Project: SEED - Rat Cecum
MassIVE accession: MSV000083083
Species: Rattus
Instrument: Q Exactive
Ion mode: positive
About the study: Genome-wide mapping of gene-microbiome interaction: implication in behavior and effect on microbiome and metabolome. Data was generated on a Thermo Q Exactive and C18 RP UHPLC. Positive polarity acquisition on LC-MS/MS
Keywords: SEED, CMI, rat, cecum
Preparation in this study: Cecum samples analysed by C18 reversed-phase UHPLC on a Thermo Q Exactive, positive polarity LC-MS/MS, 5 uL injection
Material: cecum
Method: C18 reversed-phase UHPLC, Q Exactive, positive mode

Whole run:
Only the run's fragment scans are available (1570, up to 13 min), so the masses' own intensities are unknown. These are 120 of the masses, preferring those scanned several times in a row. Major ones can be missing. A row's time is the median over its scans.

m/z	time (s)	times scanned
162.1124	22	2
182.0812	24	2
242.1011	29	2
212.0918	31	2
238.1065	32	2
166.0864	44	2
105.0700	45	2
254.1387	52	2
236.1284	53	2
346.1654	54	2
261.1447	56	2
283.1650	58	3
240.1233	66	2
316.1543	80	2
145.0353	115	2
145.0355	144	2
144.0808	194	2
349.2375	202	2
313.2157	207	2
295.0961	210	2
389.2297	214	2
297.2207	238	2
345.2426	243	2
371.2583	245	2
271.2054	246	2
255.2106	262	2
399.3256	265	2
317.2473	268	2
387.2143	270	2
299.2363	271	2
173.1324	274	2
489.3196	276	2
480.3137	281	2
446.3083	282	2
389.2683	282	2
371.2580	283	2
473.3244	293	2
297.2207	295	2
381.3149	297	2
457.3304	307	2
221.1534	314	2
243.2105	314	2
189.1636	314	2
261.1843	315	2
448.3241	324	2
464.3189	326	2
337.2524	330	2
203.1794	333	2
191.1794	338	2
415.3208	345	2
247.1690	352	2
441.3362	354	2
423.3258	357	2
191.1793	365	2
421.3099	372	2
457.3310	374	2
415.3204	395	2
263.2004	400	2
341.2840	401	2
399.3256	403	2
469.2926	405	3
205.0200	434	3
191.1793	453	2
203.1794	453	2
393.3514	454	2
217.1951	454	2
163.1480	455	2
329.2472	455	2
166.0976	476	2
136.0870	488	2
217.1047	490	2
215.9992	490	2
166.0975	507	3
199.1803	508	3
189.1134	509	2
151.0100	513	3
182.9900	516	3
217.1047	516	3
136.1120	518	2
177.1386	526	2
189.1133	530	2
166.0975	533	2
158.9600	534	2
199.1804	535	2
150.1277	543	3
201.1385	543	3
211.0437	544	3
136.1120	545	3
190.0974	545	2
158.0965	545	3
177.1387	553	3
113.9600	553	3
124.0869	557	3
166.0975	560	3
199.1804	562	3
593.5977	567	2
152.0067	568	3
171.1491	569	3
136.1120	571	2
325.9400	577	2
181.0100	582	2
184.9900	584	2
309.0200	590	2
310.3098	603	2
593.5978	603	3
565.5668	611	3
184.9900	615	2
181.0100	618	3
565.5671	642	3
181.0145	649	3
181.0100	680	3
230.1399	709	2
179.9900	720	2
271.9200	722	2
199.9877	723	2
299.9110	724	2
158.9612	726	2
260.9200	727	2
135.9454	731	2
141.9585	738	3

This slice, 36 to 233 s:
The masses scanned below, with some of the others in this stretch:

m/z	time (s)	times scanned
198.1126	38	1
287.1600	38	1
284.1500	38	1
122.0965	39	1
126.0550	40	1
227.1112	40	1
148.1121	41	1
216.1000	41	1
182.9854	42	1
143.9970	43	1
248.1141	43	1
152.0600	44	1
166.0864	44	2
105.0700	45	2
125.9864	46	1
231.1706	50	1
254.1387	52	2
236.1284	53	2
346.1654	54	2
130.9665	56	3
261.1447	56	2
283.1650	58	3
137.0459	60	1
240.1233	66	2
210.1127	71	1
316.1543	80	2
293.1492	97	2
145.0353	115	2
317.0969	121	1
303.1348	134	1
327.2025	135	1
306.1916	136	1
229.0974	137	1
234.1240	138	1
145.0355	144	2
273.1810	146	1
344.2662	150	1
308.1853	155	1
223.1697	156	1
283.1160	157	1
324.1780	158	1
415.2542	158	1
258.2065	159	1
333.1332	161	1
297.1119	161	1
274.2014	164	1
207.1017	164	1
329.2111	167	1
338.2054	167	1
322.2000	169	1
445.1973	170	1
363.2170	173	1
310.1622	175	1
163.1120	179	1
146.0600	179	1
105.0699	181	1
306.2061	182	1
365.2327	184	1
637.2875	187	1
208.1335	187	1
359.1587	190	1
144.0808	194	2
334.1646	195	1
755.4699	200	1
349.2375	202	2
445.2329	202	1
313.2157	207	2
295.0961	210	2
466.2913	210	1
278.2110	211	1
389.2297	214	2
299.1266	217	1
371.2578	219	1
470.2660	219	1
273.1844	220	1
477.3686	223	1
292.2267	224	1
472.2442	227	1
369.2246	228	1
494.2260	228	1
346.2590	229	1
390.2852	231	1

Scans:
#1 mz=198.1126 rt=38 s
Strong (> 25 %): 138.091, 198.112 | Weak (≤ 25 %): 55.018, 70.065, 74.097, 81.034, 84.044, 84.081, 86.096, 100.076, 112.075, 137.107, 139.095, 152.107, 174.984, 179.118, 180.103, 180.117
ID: Ion formula C10H16NO3+; adduct and structure open.
Peak assignments: 74.097 = C4H12N+ loss of C6H4O3 | 84.044 = C4H6NO+ loss of C6H10O2 | 100.076 = C5H10NO+ loss of C5H6O2 | 112.075 = C6H10NO+ loss of C4H6O2 | 138.091 = C8H12NO+ loss of C2H4O2 | 152.107 = C9H14NO+ loss of CH2O2 | 180.103 = C10H14NO2+ loss of H2O | 198.112 = precursor

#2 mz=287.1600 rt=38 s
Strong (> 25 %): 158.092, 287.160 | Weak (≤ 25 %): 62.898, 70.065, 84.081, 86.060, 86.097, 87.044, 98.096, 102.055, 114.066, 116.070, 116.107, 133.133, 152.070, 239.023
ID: Best ion formula, uncertain: C13H23N2O5+. This scan alone may not settle the call.

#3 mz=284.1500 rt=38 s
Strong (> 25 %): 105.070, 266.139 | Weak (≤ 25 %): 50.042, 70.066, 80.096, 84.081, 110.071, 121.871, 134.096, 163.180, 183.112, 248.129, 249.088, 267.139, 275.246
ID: C14H22NO5+; most likely C14H21NO5 as [M+H]+. No structure assigned.
Structure candidates for C14H21NO5 [M+H]+, most likely first: 3,4,5,6-tetrahydroxy-2-(2-phenylethylamino)hexanal, O=CC(NCCc1ccccc1)C(O)C(O)C(O)CO, p=14% | OCC1OC(O)(CNCCc2ccccc2)C(O)C1O (in silico), p=5% | OC1COC(O)(CNCCc2ccccc2)C(O)C1O (in silico), p=5% | OCC1(O)OC(CNCCc2ccccc2)C(O)C1O, p=3% | none of these, p=73%
Peak assignments: 70.066 = C4H8N+ | 84.081 = C5H10N+ | 105.070 = C8H9+ loss of C6H13NO5 | 134.096 = C9H12N+ loss of C5H10O5 | 248.129 = C14H18NO3+ loss of 2 H2O | 266.139 = C14H20NO4+ loss of H2O

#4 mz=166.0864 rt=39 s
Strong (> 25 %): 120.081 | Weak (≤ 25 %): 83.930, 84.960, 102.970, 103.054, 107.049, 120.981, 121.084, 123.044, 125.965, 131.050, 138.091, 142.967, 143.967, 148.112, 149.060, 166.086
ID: C9H12NO2+; most likely C9H11NO2 as [M+H]+. No structure assigned. This scan alone may not settle the call.
Structure candidates for C9H11NO2 [M+H]+, most likely first: Phenylalanine, NC(Cc1ccccc1)C(=O)O, p=29% | none of these, p=71%
Peak assignments: 103.054 = C8H7+ loss of CH5NO2 | 120.081 = C8H10N+ loss of CH2O2 | 166.086 = precursor

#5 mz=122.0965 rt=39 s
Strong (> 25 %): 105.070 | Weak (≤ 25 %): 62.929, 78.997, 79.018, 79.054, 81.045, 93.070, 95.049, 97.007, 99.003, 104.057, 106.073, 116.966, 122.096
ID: Ion formula C8H12N+; adduct and structure open. Class: Benzene and substituted derivatives. Possibly formed in the source.
Peak assignments: 105.070 = C8H9+ loss of NH3 | 122.096 = precursor

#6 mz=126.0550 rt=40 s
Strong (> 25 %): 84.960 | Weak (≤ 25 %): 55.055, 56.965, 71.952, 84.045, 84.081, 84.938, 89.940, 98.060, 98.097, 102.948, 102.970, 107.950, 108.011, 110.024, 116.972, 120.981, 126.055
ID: Ion formula C6H8NO2+; adduct and structure open. This scan alone may not settle the call. Some main peaks are unassigned, so the spectrum may be mixed.

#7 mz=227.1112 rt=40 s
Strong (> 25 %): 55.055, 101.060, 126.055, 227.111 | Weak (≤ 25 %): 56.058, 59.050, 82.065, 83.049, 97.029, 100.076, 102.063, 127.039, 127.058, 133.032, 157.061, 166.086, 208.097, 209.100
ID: C11H16NO4+; most likely C11H15NO4 as [M+H]+. No structure assigned. The selected precursor is its M+1 isotope peak.

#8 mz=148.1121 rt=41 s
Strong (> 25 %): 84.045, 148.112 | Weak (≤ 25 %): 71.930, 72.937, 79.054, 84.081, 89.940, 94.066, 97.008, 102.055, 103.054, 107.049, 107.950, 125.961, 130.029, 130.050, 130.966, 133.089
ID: Best ion formula, uncertain: C10H14N+. This ion alone may not settle the call.

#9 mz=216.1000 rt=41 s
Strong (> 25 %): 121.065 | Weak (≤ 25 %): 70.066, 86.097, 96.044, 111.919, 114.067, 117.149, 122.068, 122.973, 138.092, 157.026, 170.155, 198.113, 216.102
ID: Ion formula C11H15NNaO2+; adduct and structure open. This ion alone may not settle the call.
Peak assignments: 96.044 = C5H6NO+ loss of C6H9NaO | 121.065 = C8H9O+ loss of C3H6NNaO | 138.092 = C8H12NO+ loss of C3H3NaO

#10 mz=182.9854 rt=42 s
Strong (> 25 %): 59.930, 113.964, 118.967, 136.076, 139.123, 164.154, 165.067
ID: Reads as inorganic or metal-containing ion. This scan alone may not settle the call.

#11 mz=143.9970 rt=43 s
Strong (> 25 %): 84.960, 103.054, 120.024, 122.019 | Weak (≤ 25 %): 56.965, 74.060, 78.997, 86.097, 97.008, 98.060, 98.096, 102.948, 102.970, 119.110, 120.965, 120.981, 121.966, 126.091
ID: Reads as inorganic or metal-containing ion. This scan alone may not settle the call.

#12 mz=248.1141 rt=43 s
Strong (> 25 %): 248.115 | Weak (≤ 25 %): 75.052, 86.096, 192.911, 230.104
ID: Best ion formula, uncertain: C11H14N5O2+. This scan alone may not settle the call.

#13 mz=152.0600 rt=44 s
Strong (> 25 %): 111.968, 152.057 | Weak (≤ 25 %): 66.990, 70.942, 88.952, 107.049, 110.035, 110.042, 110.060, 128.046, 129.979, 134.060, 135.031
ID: Fragments with one fitting formula: 110.060 C6H8NO+, 107.049 C7H7O+.

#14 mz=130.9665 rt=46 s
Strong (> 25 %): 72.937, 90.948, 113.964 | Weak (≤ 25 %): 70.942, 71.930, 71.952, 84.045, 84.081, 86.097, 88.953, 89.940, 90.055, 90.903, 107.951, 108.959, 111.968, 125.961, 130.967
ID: Reads as inorganic or metal-containing ion.

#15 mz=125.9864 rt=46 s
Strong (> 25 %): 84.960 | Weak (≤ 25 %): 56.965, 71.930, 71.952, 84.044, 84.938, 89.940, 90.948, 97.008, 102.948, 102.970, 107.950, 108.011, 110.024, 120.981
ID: Reads as inorganic or metal-containing ion.

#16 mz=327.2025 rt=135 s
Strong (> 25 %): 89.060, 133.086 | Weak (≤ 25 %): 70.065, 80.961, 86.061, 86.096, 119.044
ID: heptaethylene glycol, OCCOCCOCCOCCOCCOCCOCCO; C14H30O8, [M+H]+. No standard was run. Class: Organooxygen compounds.
Structure candidates for C14H30O8 [M+H]+, most likely first: heptaethylene glycol, OCCOCCOCCOCCOCCOCCOCCO, p=97% | none of these, p=3%
Peak assignments: 89.060 = C4H9O2+ (piece *CCOCCO) | 133.086 = C6H13O3+ (piece *CCOCCOCCO)

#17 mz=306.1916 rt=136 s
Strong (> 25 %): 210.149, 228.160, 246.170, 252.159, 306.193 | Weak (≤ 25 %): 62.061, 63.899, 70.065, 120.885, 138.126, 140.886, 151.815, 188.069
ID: C14H28NO6+; most likely C14H27NO6 as [M+H]+. No structure assigned.
Peak assignments: 62.061 = C2H8NO+ | 70.065 = C4H8N+ | 210.149 = C12H20NO2+ | 228.160 = C12H22NO3+ loss of C2H6O3 | 246.170 = C12H24NO4+ loss of C2H4O2 | 252.159 = C14H22NO3+ loss of 3 H2O | 306.193 = precursor

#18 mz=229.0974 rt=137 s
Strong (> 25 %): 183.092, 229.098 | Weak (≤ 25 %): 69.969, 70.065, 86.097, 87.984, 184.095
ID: Best ion formula, uncertain: C13H13N2O2+.
Structure candidates for C13H12N2O2 [M+H]+, most likely first: CC1=NC(C(=O)O)Cc2c1[nH]c1ccccc21, p=32% | none of these, p=68%
Peak assignments: 70.065 = C4H8N+ loss of C9H5NO2 | 183.092 = C12H11N2+ loss of CH2O2 | 229.098 = precursor

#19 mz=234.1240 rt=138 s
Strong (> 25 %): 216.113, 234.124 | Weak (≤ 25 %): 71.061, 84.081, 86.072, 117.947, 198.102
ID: Best ion formula, uncertain: C12H16N3O2+.
Peak assignments: 71.061 = C3H7N2+ loss of C9H9NO2 | 84.081 = C5H10N+ loss of C7H6N2O2 | 198.102 = C12H12N3+ loss of 2 H2O | 216.113 = C12H14N3O+ loss of H2O | 234.124 = precursor

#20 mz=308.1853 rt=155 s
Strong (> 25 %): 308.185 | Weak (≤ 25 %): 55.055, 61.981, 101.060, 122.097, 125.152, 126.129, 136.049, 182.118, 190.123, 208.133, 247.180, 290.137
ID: Ion formula C17H26NO4+; adduct and structure open.
Peak assignments: 55.055 = C4H7+ | 101.060 = C5H9O2+ | 122.097 = C8H12N+ loss of C9H14O4 | 182.118 = C10H16NO2+ loss of C7H10O2 | 190.123 = C12H16NO+ loss of C5H10O3 | 208.133 = C12H18NO2+ loss of C5H8O2 | 308.185 = precursor

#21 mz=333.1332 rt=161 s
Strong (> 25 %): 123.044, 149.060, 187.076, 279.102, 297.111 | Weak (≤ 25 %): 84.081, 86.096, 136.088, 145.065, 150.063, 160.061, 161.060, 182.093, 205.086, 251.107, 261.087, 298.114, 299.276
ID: Ion formula C18H21O6+; adduct and structure open.
Peak assignments: 123.044 = C7H7O2+ | 145.065 = C10H9O+ loss of C8H12O5 | 149.060 = C9H9O2+ loss of C9H12O4 | 161.060 = C10H9O2+ loss of C8H12O4 | 187.076 = C12H11O2+ loss of C6H10O4 | 205.086 = C12H13O3+ loss of C6H8O3 | 251.107 = C17H15O2+ | 279.102 = C18H15O3+ loss of 3 H2O

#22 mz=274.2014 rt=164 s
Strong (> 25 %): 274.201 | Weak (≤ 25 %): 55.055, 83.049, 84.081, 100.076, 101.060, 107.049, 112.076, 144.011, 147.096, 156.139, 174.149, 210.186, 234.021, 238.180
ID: Ion formula C14H28NO4+; adduct and structure open. Class: Fatty Acyls.
Peak assignments: 55.055 = C4H7+ | 83.049 = C5H7O+ loss of C9H21NO3 | 84.081 = C5H10N+ loss of C9H18O4 | 100.076 = C5H10NO+ loss of C9H18O3 | 101.060 = C5H9O2+ loss of C9H19NO2 | 107.049 = C7H7O+ | 112.076 = C6H10NO+ loss of C8H18O3 | 156.139 = C9H18NO+ loss of C5H10O3 | 174.149 = C9H20NO2+ loss of C5H8O2 | 210.186 = C13H24NO+ loss of CH2O2 + H2O | 238.180 = C14H24NO2+ loss of 2 H2O | 274.201 = precursor

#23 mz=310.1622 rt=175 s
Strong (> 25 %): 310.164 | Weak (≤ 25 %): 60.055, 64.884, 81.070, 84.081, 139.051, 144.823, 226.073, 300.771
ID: Best ion formula, uncertain: C14H25NNaO5+. This scan alone may not settle the call.

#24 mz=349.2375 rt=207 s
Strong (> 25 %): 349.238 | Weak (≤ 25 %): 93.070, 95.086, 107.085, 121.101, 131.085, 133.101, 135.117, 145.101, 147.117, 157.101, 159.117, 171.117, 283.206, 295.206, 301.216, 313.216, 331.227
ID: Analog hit: aphidicolin | CC1(CO)C(O)CCC2(C)C1CCC1CC3CC12CCC3(O)CO | [M+H-H2O]+ | delta +27.9949 | +CO. That gives C21H33O4+. The scaffold is a hypothesis.
Peak assignments: 93.070 = C7H9+ | 95.086 = C7H11+ | 107.085 = C8H11+ | 121.101 = C9H13+ | 131.085 = C10H11+ | 133.101 = C10H13+ | 135.117 = C10H15+ | 145.101 = C11H13+ | 147.117 = C11H15+ | 157.101 = C12H13+ loss of C9H20O4 | 159.117 = C12H15+ loss of C9H18O4 | 171.117 = C13H15+ loss of C8H18O4 | 283.206 = C20H27O+ | 295.206 = C21H27O+ loss of 3 H2O | 301.216 = C20H29O2+ loss of CH4O2 | 313.216 = C21H29O2+ loss of 2 H2O | 331.227 = C21H31O3+ loss of H2O | 349.238 = precursor

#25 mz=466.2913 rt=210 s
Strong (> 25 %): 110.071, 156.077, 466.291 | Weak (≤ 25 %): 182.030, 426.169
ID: Best ion formula, uncertain: C24H40N3O6+. This ion alone may not settle the call.
Peak assignments: 110.071 = C5H8N3+ | 156.077 = C6H10N3O2+ | 466.291 = precursor

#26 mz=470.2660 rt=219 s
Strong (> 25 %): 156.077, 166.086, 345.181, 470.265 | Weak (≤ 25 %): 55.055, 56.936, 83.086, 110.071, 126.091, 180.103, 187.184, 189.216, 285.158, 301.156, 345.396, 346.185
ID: Best ion formula, uncertain: C26H36N3O5+. Possibly formed in the source.
Peak assignments: 55.055 = C4H7+ | 83.086 = C6H11+ | 110.071 = C5H8N3+ | 126.091 = C7H12NO+ | 156.077 = C6H10N3O2+ | 166.086 = C9H12NO2+ | 301.156 = C17H21N2O3+ loss of C9H15NO2 | 345.181 = C19H25N2O4+ loss of C7H11NO | 470.265 = precursor

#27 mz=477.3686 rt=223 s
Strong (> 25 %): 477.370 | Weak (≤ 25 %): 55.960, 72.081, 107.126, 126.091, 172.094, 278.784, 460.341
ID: C28H49N2O4+; most likely C28H48N2O4 as [M+H]+. No structure assigned. Class: Steroids and steroid derivatives.
Structure candidates for C28H48N2O4 [M+H]+, most likely first: CC(CCC(=O)NCCCCN)C1CCC2C3C(=O)C(O)C4CC(O)CCC4(C)C3CCC12C (in silico), p=11% | CC(CCC(=O)NCCCCN)C1CCC2C3C(O)CC4CC(=O)CCC4(C)C3CC(O)C12C (in silico), p=5% | none of these, p=84%
Peak assignments: 72.081 = C4H10N+ | 126.091 = C7H12NO+ | 460.341 = C28H46NO4+ loss of NH3 | 477.370 = precursor

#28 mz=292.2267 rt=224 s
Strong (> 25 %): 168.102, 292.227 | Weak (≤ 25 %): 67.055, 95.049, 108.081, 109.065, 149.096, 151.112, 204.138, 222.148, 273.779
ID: Ion formula C18H30NO2+; adduct and structure open.
Structure candidates for C18H29NO2 [M+H]+, most likely first: CCC1CC(CN=CC2C(=O)CC(C)(C)CC2=O)C1(C)C, p=26% | CC(C)=CC1C(C(=O)N2CCOC3CCCCC32)C1(C)C, p=7% | none of these, p=67%
Peak assignments: 67.055 = C5H7+ | 95.049 = C6H7O+ loss of C12H23NO | 108.081 = C7H10N+ loss of C11H20O2 | 109.065 = C7H9O+ loss of C11H21NO | 149.096 = C10H13O+ loss of C8H17NO | 151.112 = C10H15O+ loss of C8H15NO | 168.102 = C9H14NO2+ loss of C9H16 | 204.138 = C13H18NO+ loss of C5H12O | 292.227 = precursor

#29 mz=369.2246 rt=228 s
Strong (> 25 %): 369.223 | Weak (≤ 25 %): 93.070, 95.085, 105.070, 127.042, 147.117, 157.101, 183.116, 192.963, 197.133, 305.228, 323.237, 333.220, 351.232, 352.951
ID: Fragments with one fitting formula: 157.101 C12H13+, 147.117 C11H15+, 105.070 C8H9+, 95.085 C7H11+, 93.070 C7H9+.

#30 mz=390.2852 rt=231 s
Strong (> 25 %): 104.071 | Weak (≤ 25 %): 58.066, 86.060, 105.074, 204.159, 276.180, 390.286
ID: Level 4: C20H40NO6+.
Peak assignments: 86.060 = C4H8NO+ | 104.071 = C4H10NO2+ | 204.159 = C10H22NO3+ loss of C10H18O3 | 276.180 = C13H26NO5+ loss of C7H14O | 390.286 = precursor

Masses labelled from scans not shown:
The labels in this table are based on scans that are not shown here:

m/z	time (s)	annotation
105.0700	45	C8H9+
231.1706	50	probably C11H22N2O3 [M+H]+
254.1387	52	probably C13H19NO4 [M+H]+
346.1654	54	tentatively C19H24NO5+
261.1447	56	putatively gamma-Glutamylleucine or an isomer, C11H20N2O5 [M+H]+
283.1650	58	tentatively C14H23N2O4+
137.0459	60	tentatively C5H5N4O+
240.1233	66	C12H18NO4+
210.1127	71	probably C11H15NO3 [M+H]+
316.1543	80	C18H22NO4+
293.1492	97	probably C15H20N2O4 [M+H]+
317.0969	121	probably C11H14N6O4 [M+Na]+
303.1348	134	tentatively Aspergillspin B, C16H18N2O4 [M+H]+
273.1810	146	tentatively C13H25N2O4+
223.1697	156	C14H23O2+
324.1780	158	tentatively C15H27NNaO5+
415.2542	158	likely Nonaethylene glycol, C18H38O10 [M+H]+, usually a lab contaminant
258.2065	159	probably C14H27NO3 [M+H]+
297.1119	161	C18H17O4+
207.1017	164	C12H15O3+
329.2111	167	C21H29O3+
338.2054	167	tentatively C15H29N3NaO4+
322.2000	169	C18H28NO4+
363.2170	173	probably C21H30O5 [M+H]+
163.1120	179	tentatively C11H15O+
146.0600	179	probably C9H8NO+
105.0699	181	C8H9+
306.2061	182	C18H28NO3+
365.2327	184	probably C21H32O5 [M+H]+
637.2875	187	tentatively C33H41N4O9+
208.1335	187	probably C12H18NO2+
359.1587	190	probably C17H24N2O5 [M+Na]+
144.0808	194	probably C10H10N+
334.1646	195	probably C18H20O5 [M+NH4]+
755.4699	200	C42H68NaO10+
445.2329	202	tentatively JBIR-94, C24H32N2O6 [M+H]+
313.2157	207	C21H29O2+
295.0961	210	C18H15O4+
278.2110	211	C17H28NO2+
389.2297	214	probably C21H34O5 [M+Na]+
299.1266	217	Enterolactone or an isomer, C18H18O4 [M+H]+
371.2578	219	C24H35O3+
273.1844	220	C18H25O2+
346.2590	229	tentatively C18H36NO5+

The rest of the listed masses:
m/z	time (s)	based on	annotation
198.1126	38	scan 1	C10H16NO3+
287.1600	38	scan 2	tentatively C13H23N2O5+
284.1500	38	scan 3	probably C14H21NO5 [M+H]+
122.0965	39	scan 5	C8H12N+
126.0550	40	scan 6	probably C6H8NO2+ (the spectrum may be mixed)
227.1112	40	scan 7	perhaps an isotope peak of C11H16NO4+
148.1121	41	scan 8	tentatively C10H14N+
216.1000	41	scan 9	probably C11H15NNaO2+
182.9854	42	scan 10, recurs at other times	probably an inorganic or metal-containing ion (perhaps background, or a peak's tail)
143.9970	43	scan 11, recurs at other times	probably an inorganic or metal-containing ion (perhaps background, or a peak's tail)
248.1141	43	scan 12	tentatively C11H14N5O2+
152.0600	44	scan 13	not assigned
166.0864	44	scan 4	probably C9H11NO2 [M+H]+
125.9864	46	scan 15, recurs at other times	probably an inorganic or metal-containing ion (perhaps background, or a peak's tail)
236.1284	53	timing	probably [M+H-H2O]+ of the molecule that gives 254.1387 (C13H19NO4)
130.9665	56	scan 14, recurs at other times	probably an inorganic or metal-containing ion (perhaps background, or a peak's tail)
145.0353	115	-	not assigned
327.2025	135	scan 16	heptaethylene glycol, C14H30O8 [M+H]+, usually a lab contaminant
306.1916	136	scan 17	probably C14H27NO6 [M+H]+
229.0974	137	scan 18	tentatively C13H13N2O2+
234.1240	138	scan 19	tentatively C12H16N3O2+
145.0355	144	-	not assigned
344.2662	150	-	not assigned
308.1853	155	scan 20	C17H26NO4+
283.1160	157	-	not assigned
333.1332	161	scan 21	C18H21O6+
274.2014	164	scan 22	C14H28NO4+
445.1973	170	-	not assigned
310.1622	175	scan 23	tentatively C14H25NNaO5+
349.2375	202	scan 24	C21H33O4+
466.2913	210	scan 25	tentatively C24H40N3O6+
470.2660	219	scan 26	tentatively C26H36N3O5+
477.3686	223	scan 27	probably C28H48N2O4 [M+H]+
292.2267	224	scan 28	C18H30NO2+
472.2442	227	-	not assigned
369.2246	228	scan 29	not assigned
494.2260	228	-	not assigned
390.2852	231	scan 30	C20H40NO6+

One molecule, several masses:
- At 52 s, 2 masses probably come from one molecule, C13H19NO4: 254.1387 [M+H]+ and 236.1284 [M+H-H2O]+.